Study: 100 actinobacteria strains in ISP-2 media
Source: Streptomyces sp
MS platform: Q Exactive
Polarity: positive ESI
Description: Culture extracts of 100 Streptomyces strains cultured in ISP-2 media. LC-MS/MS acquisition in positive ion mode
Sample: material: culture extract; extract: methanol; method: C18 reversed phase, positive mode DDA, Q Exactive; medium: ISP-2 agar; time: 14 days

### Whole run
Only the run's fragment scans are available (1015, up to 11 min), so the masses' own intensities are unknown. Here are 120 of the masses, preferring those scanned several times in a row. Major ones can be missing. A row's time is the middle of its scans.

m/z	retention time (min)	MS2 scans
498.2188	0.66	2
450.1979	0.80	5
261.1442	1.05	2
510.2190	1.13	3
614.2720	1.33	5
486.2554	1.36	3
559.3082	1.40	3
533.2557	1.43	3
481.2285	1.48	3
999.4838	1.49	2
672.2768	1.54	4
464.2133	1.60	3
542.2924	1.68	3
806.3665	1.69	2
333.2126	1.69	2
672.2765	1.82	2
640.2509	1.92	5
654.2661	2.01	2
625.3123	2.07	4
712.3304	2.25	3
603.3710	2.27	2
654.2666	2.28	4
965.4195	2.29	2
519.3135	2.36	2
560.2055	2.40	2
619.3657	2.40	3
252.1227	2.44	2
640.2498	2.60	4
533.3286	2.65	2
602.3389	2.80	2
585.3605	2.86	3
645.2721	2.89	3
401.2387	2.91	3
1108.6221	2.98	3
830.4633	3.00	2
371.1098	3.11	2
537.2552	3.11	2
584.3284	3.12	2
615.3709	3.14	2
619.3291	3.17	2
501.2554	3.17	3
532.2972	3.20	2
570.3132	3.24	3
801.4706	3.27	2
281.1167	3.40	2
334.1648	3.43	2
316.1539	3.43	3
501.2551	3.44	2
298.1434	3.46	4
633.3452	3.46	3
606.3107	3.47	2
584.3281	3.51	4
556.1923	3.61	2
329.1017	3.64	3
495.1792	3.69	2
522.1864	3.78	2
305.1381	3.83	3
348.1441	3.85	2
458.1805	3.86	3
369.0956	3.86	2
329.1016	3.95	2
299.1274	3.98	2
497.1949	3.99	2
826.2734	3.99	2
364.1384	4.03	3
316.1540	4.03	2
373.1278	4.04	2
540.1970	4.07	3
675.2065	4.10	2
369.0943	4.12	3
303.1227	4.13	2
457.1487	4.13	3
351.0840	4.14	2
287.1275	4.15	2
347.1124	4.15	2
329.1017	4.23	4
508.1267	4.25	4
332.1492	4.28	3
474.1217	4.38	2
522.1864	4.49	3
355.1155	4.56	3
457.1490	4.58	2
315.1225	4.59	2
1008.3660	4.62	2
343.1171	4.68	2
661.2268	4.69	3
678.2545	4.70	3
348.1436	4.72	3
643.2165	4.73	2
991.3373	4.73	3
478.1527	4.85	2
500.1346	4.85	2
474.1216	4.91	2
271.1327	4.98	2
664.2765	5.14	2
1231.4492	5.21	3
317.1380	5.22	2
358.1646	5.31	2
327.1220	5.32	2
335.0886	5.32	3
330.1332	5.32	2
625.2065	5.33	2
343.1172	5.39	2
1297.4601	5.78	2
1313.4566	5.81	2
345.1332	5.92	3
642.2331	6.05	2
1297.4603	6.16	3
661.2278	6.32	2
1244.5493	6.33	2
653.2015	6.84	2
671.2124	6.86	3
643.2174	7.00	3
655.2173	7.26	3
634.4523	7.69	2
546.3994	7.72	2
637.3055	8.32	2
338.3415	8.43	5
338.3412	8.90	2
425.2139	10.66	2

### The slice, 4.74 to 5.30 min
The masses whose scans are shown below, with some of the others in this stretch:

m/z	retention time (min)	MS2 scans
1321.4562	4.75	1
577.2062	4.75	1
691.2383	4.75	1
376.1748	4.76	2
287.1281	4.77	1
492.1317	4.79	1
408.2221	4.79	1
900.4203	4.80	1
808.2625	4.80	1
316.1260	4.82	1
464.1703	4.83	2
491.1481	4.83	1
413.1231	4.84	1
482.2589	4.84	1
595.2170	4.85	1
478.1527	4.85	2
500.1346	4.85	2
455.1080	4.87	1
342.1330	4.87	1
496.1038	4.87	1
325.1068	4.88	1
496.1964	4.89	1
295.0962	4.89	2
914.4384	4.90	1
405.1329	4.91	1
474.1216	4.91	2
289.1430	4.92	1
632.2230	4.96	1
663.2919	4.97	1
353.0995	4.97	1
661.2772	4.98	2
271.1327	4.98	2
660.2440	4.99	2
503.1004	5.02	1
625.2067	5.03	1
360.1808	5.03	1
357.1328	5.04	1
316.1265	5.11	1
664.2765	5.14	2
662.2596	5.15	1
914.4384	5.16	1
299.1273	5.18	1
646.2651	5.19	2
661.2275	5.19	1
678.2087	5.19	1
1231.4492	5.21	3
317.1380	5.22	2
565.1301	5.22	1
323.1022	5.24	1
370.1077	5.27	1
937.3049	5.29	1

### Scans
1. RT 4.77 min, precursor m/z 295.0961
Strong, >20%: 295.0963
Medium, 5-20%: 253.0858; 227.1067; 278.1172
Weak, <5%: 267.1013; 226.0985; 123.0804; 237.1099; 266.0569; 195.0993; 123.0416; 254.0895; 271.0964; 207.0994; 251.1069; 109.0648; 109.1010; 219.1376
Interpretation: Ion formula probably C18H15O4+.
Assigned peaks: m/z 109.0648 C7H9O+; m/z 226.0985 C15H14O2+•; m/z 251.1069 C17H15O2+; m/z 253.0858 C16H13O3+; m/z 266.0569 C16H10O4+•; m/z 267.1013 C17H15O3+; m/z 295.0963 precursor

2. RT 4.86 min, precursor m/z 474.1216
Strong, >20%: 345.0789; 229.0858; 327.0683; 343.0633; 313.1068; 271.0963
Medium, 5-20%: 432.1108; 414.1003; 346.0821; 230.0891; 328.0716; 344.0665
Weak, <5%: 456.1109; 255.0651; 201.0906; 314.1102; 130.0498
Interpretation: Ion C23H24NO8S+, likely [M+H]+ of C23H23NO8S; structure open.
Assigned peaks: m/z 130.0498 C5H8NO3+; m/z 201.0906 C13H13O2+; m/z 229.0858 C14H13O3+; m/z 255.0651 C15H11O4+; m/z 271.0963 C16H15O4+; m/z 313.1068 C18H17O5+; m/z 327.0683 C18H15O4S+; m/z 343.0633 C18H15O5S+; m/z 345.0789 C18H17O5S+; m/z 414.1003 C21H20NO6S+; m/z 432.1108 C21H22NO7S+; m/z 456.1109 C23H22NO7S+

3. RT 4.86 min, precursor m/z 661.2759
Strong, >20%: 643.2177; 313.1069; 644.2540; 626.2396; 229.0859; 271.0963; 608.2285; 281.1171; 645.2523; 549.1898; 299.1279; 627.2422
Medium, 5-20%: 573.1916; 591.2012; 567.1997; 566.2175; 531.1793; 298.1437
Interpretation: Losses from the precursor: H2O + NH3 to 626.2396.

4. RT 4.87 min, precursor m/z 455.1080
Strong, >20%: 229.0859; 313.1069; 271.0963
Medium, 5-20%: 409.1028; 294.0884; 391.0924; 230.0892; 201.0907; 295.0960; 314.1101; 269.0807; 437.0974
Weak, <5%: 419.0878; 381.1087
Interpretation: Losses from the precursor: CH2O2 to 409.1028. Formula candidates: C22H19N2O9+, score 0.89. If right, neutral C22H18N2O9, [M+H]+. Under C22H19N2O9+: fragment formulas: 437.0974 C22H17N2O8+, 419.0878 C22H15N2O7+, 409.1028 C21H17N2O7+, 391.0924 C21H15N2O6+, 381.1087 C20H17N2O6+, 313.1069 C18H17O5+, 295.0960 C18H15O4+, 271.0963 C16H15O4+, 269.0807 C16H13O4+, 229.0859 C14H13O3+, 201.0907 C13H13O2+.

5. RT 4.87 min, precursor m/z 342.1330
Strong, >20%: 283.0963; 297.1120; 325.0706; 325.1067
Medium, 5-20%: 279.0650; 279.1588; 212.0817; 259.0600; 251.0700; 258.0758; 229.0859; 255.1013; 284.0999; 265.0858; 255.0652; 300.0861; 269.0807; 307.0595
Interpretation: Ion formula probably C19H20NO5+.
Assigned peaks: m/z 229.0859 C14H13O3+; m/z 251.0700 C16H11O3+; m/z 255.0652 C15H11O4+; m/z 255.1013 C16H15O3+; m/z 258.0758 C14H12NO4+; m/z 259.0600 C14H11O5+; m/z 265.0858 C17H13O3+; m/z 269.0807 C16H13O4+; m/z 279.0650 C17H11O4+; m/z 283.0963 C17H15O4+; m/z 297.1120 C18H17O4+; m/z 300.0861 C16H14NO5+; m/z 325.1067 C19H17O5+

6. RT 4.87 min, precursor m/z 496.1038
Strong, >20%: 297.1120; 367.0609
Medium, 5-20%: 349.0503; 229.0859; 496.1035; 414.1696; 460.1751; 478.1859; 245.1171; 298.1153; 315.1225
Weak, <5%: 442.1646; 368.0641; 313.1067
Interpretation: Comes out with scan 2, and the two masses fit one molecule, C23H23NO8S, as [M+H]+ there and [M+Na]+ here. The ion is then C23H23NNaO8S+.
Assigned peaks: m/z 297.1120 C18H17O4+; m/z 313.1067 C18H17O5+; m/z 315.1225 C18H19O5+; m/z 349.0503 C18H14NaO4S+; m/z 367.0609 C18H16NaO5S+; m/z 496.1035 precursor

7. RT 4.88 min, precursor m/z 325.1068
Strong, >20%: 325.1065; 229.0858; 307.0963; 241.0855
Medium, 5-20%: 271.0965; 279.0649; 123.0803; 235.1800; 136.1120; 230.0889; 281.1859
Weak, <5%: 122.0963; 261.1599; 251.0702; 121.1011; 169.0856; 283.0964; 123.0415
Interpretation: Ion formula C19H17O5+; adduct and structure open.
Assigned peaks: m/z 123.0803 C8H11O+; m/z 229.0858 C14H13O3+; m/z 241.0855 C15H13O3+; m/z 251.0702 C16H11O3+; m/z 271.0965 C16H15O4+; m/z 279.0649 C17H11O4+; m/z 283.0964 C17H15O4+; m/z 307.0963 C19H15O4+; m/z 325.1065 precursor
Possible structures for C19H16O5 [M+H]+ (probability): CC=CC=CC1=CC2=CC(=O)C3(C)OC(=O)C(C(C)=O)=C3C2=CO1 (5%); CCc1cc(=O)oc2c1c1c(c3oc(C)cc(=O)c32)C=C(C)CO1 (5%); none of these (90%)

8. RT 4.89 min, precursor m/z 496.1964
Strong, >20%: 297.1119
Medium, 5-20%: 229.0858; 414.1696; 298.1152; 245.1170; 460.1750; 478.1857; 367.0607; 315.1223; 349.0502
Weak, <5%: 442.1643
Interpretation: Ion formula probably C27H30NO8+.
Assigned peaks: m/z 229.0858 C14H13O3+; m/z 245.1170 C15H17O3+; m/z 297.1119 C18H17O4+; m/z 315.1223 C18H19O5+; m/z 414.1696 C26H24NO4+; m/z 442.1643 C27H24NO5+; m/z 460.1750 C27H26NO6+; m/z 478.1857 C27H28NO7+

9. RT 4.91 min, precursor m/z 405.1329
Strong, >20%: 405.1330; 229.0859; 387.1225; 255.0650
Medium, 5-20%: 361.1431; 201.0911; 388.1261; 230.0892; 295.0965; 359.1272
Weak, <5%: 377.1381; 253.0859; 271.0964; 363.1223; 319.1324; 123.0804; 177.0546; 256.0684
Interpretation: Ion C24H21O6+, likely [M+H]+ of C24H20O6; structure open.
Assigned peaks: m/z 123.0804 C8H11O+; m/z 177.0546 C10H9O3+; m/z 201.0911 C13H13O2+; m/z 229.0859 C14H13O3+; m/z 253.0859 C16H13O3+; m/z 255.0650 C15H11O4+; m/z 271.0964 C16H15O4+; m/z 295.0965 C18H15O4+; m/z 319.1324 C21H19O3+; m/z 359.1272 C23H19O4+; m/z 361.1431 C23H21O4+; m/z 363.1223 C22H19O5+; m/z 377.1381 C23H21O5+; m/z 387.1225 C24H19O5+; m/z 405.1330 precursor

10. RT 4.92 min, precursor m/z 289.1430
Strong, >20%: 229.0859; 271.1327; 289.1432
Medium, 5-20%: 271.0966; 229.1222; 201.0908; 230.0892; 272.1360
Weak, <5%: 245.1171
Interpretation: Ion C17H21O4+, likely [M+H]+ of C17H20O4; structure open.
Assigned peaks: m/z 201.0908 C13H13O2+; m/z 229.0859 C14H13O3+; m/z 229.1222 C15H17O2+; m/z 245.1171 C15H17O3+; m/z 271.1327 C17H19O3+; m/z 289.1432 precursor
Possible structures for C17H20O4 [M+H]+ (probability): Phaeochromycin D, CCCc1cc(=O)c2c(CC(=O)CC(C)O)cccc2o1 (24%); none of these (76%)

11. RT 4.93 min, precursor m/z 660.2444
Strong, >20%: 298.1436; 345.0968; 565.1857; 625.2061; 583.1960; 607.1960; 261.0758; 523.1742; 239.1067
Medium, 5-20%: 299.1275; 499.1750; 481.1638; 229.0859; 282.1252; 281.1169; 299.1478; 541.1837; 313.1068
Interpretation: Ion formula probably C36H38NO11+.
Assigned peaks: m/z 229.0859 C14H13O3+; m/z 239.1067 C16H15O2+; m/z 261.0758 C14H13O5+; m/z 281.1169 C18H17O3+; m/z 282.1252 C18H18O3+•; m/z 298.1436 C18H20NO3+; m/z 299.1275 C18H19O4+; m/z 313.1068 C18H17O5+; m/z 345.0968 C18H17O7+; m/z 481.1638 C30H25O6+; m/z 499.1750 C30H27O7+; m/z 523.1742 C32H27O7+; m/z 541.1837 C32H29O8+; m/z 565.1857 C34H29O8+; m/z 583.1960 C34H31O9+; m/z 607.1960 C36H31O9+; m/z 625.2061 C36H33O10+

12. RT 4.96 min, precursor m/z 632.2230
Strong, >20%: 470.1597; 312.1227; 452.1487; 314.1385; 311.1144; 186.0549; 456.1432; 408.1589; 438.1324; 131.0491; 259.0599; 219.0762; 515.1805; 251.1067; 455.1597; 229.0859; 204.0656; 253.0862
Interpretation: Formula candidates: C33H34N3O10+, score 0.11.

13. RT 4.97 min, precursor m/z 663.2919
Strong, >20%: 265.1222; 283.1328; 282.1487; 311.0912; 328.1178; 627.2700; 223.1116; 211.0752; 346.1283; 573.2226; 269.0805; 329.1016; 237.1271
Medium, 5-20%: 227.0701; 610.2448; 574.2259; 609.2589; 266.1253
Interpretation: Losses from the precursor: 2 H2O to 627.2700, 3 H2O to 609.2589.

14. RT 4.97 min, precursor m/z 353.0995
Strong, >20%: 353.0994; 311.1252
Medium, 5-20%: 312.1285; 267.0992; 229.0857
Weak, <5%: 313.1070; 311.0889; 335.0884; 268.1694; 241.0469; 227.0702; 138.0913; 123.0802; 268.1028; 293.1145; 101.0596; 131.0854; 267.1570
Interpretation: Ion formula probably C18H18NaO6+.

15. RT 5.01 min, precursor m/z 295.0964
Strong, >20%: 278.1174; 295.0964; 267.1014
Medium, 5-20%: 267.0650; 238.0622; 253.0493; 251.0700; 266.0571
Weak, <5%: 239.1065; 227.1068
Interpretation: Ion formula probably C18H15O4+.

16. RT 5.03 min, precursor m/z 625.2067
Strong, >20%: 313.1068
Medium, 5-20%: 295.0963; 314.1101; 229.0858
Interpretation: Ion formula C36H33O10+; adduct and structure open.
Assigned peaks: m/z 229.0858 C14H13O3+; m/z 295.0963 C18H15O4+; m/z 313.1068 C18H17O5+

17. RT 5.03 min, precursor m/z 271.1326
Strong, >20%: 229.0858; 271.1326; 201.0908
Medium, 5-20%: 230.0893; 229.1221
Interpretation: Appears at about the same time as scan 10, and the two masses fit one molecule, C17H20O4, as [M+H]+ there and [M+H-H2O]+ here. That would make the ion C17H19O3+.
Assigned peaks: m/z 201.0908 C13H13O2+; m/z 229.0858 C14H13O3+; m/z 229.1221 C15H17O2+; m/z 271.1326 precursor

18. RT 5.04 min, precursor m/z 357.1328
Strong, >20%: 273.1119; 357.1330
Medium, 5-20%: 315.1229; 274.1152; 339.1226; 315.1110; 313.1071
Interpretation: Ion C20H21O6+, likely [M+H]+ of C20H20O6; structure open.
Assigned peaks: m/z 273.1119 C16H17O4+; m/z 313.1071 C18H17O5+; m/z 315.1229 C18H19O5+; m/z 339.1226 C20H19O5+; m/z 357.1330 precursor

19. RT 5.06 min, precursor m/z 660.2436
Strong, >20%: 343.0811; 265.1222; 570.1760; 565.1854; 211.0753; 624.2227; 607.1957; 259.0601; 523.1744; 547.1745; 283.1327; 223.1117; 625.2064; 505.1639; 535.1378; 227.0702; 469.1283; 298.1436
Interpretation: Ion formula probably C36H38NO11+.
Assigned peaks: m/z 211.0753 C14H11O2+; m/z 223.1117 C16H15O+; m/z 227.0702 C14H11O3+; m/z 259.0601 C14H11O5+; m/z 265.1222 C18H17O2+; m/z 283.1327 C18H19O3+; m/z 298.1436 C18H20NO3+; m/z 343.0811 C18H15O7+; m/z 469.1283 C28H21O7+; m/z 523.1744 C32H27O7+; m/z 547.1745 C34H27O7+; m/z 565.1854 C34H29O8+; m/z 570.1760 C32H28NO9+; m/z 607.1957 C36H31O9+; m/z 624.2227 C36H34NO9+; m/z 625.2064 C36H33O10+

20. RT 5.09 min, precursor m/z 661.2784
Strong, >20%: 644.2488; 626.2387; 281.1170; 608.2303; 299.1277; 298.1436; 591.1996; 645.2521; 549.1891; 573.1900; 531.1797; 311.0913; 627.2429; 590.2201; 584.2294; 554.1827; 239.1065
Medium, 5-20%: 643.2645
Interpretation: Formula candidates: C36H42ClN4O6+, score 0.08.

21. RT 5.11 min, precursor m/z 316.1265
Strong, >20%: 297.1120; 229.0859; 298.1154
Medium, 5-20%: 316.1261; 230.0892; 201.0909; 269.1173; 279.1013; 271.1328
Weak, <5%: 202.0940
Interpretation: Probably not a sample metabolite as such: calcium adduct ion, CaC13H26NO3S+.

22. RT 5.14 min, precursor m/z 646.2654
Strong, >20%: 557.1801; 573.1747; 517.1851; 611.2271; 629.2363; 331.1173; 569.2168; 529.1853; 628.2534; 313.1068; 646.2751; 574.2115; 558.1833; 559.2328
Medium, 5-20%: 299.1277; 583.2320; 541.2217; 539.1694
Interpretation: Ion formula probably C36H40NO10+.
Assigned peaks: m/z 299.1277 C18H19O4+; m/z 313.1068 C18H17O5+; m/z 331.1173 C18H19O6+; m/z 517.1851 C30H29O8+; m/z 529.1853 C31H29O8+; m/z 541.2217 C33H33O7+; m/z 557.1801 C32H29O9+; m/z 559.2328 C33H35O8+; m/z 569.2168 C34H33O8+; m/z 573.1747 C32H29O10+; m/z 583.2320 C35H35O8+; m/z 611.2271 C36H35O9+; m/z 628.2534 C36H38NO9+; m/z 629.2363 C36H37O10+

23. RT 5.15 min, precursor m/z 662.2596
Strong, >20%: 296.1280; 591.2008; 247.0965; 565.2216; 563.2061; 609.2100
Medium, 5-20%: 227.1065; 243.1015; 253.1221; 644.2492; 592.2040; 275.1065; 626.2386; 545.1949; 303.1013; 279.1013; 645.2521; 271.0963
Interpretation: Losses from the precursor: H2O to 644.2492, 2 H2O to 626.2386. Formula candidates: C36H40NO11+, score 0.63. Under C36H40NO11+: assigned ions: 644.2492 C36H38NO10+, 626.2386 C36H36NO9+, 609.2100 C36H33O9+, 591.2008 C36H31O8+, 565.2216 C35H33O7+, 563.2061 C35H31O7+, 545.1949 C35H29O6+, 303.1013 C20H15O3+, 296.1280 C18H18NO3+, 279.1013 C18H15O3+, 275.1065 C19H15O2+, 271.0963 C16H15O4+, 253.1221 C17H17O2+, 247.0965 C14H15O4+, 243.1015 C15H15O3+, 227.1065 C15H15O2+.

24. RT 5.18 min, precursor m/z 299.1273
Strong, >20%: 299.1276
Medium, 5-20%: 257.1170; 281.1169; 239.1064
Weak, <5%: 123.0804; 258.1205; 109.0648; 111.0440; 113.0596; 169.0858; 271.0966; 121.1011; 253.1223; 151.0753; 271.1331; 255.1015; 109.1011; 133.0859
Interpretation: Ion formula C18H19O4+; adduct and structure open.
Assigned peaks: m/z 109.0648 C7H9O+; m/z 109.1011 C8H13+; m/z 111.0440 C6H7O2+; m/z 113.0596 C6H9O2+; m/z 121.1011 C9H13+; m/z 123.0804 C8H11O+; m/z 151.0753 C9H11O2+; m/z 169.0858 C9H13O3+; m/z 239.1064 C16H15O2+; m/z 253.1223 C17H17O2+; m/z 255.1015 C16H15O3+; m/z 257.1170 C16H17O3+; m/z 271.0966 C16H15O4+; m/z 271.1331 C17H19O3+; m/z 281.1169 C18H17O3+; m/z 299.1276 precursor

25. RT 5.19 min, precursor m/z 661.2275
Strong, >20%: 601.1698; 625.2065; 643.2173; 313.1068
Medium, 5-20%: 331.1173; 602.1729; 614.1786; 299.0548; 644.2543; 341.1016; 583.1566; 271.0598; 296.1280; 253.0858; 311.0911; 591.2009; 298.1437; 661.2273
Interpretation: Ion formula probably C36H37O12+.
Assigned peaks: m/z 253.0858 C16H13O3+; m/z 271.0598 C15H11O5+; m/z 299.0548 C16H11O6+; m/z 311.0911 C18H15O5+; m/z 313.1068 C18H17O5+; m/z 331.1173 C18H19O6+; m/z 341.1016 C19H17O6+; m/z 601.1698 C33H29O11+; m/z 614.1786 C34H30O11+•; m/z 625.2065 C36H33O10+; m/z 643.2173 C36H35O11+; m/z 661.2273 precursor
Possible structures for C36H36O12 [M+H]+ (probability): Tricholomenyn C, C=C(C#CC1=CC(OC(C)=O)C(O)C(OC(=O)C(C)=CCCC(=C)C#CC2=CC(OC(C)=O)C3OC3C2=O)C1=O)CCC=C(C)C(=O)O (9%); Tricholomenyn E, C=C(C#CC1=CC(OC(C)=O)C(O)C(OC(=O)C(C)=CCCC(=C)C#Cc2cc(OC(C)=O)cc(O)c2O)C1=O)CCC=C(C)C(=O)O (3%); none of these (88%)

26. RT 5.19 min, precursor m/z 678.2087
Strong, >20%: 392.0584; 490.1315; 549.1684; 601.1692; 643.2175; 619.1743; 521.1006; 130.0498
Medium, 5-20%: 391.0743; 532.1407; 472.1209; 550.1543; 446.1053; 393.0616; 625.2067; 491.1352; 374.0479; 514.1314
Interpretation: Losses from the precursor: C5H7NO3 to 549.1684. Low-mass fragments fit 130.0498 C5H8NO3+.

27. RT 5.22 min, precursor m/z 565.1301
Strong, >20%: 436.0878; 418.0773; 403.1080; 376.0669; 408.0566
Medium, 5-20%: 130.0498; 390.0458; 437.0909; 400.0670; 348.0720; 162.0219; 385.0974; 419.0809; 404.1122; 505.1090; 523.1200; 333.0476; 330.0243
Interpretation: Losses from the precursor: C5H7NO3 to 436.0878. Low-mass fragments fit 130.0498 C5H8NO3+. Formula candidates: C24H25N2O14+, score 0.46; C16H31N4O14P2+, score 0.19.

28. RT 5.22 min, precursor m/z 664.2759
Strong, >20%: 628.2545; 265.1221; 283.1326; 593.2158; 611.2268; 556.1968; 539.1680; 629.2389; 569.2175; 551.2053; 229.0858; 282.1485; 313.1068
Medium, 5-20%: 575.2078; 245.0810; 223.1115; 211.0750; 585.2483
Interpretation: Losses from the precursor: H2O + NH3 to 629.2389, 2 H2O to 628.2545.

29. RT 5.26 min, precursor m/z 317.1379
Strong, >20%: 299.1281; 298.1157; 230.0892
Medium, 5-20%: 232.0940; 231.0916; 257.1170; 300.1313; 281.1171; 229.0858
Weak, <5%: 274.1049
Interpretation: Ion C18H21O5+, likely [M+H]+ of C18H20O5; structure open.
Assigned peaks: m/z 229.0858 C14H13O3+; m/z 257.1170 C16H17O3+; m/z 281.1171 C18H17O3+; m/z 299.1281 C18H19O4+

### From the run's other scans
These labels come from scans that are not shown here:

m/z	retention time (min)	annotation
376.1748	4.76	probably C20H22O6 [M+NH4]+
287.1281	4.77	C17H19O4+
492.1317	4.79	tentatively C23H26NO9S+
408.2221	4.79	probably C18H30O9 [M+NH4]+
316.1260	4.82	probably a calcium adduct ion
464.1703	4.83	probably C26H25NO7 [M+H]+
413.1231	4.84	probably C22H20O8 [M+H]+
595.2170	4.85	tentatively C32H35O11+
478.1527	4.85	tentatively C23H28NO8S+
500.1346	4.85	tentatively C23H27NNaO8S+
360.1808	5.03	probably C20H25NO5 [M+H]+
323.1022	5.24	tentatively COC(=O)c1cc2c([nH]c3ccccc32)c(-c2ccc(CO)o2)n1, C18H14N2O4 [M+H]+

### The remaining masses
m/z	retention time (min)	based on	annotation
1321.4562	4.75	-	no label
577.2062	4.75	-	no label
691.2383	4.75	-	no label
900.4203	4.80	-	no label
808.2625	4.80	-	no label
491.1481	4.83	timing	probably [M+NH4]+ of the molecule that gives 474.1216 (C23H23NO8S)
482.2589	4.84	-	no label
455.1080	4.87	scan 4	no label
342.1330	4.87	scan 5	tentatively C19H20NO5+
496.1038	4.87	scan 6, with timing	probably [M+Na]+ of the molecule that gives 474.1216 (C23H23NO8S)
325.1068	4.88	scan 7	C19H17O5+
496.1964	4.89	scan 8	tentatively C27H30NO8+
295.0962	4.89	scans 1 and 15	tentatively C18H15O4+
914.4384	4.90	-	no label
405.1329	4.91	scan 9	probably C24H20O6 [M+H]+
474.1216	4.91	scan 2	probably C23H23NO8S [M+H]+
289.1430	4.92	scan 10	probably C17H20O4 [M+H]+
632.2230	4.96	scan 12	no label
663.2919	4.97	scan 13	no label
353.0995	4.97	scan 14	tentatively C18H18NaO6+
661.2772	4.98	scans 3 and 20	no label
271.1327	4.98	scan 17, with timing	probably [M+H-H2O]+ of the molecule that gives 289.1430 (C17H20O4)
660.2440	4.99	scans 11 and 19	tentatively C36H38NO11+
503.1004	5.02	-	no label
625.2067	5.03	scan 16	C36H33O10+
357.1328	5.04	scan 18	probably C20H20O6 [M+H]+
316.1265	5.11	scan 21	probably a calcium adduct ion
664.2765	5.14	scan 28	no label
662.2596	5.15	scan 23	no label
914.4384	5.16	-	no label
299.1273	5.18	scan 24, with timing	probably [M+H-H2O]+ of the molecule that gives 317.1380 (C18H20O5)
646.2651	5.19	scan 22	tentatively C36H40NO10+
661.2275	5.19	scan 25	tentatively C36H37O12+
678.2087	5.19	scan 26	no label
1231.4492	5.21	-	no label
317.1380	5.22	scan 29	probably C18H20O5 [M+H]+
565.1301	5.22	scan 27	no label
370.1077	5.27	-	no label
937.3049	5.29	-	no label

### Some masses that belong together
- At 4.91 min, 3 masses probably come from one molecule, C23H23NO8S: 474.1216 [M+H]+, 496.1038 [M+Na]+ and 491.1481 [M+NH4]+.
- At 4.92 min, 2 masses probably come from one molecule, C17H20O4: 289.1430 [M+H]+ and 271.1327 [M+H-H2O]+.
- At 5.22 min, 2 masses probably come from one molecule, C18H20O5: 317.1380 [M+H]+ and 299.1273 [M+H-H2O]+.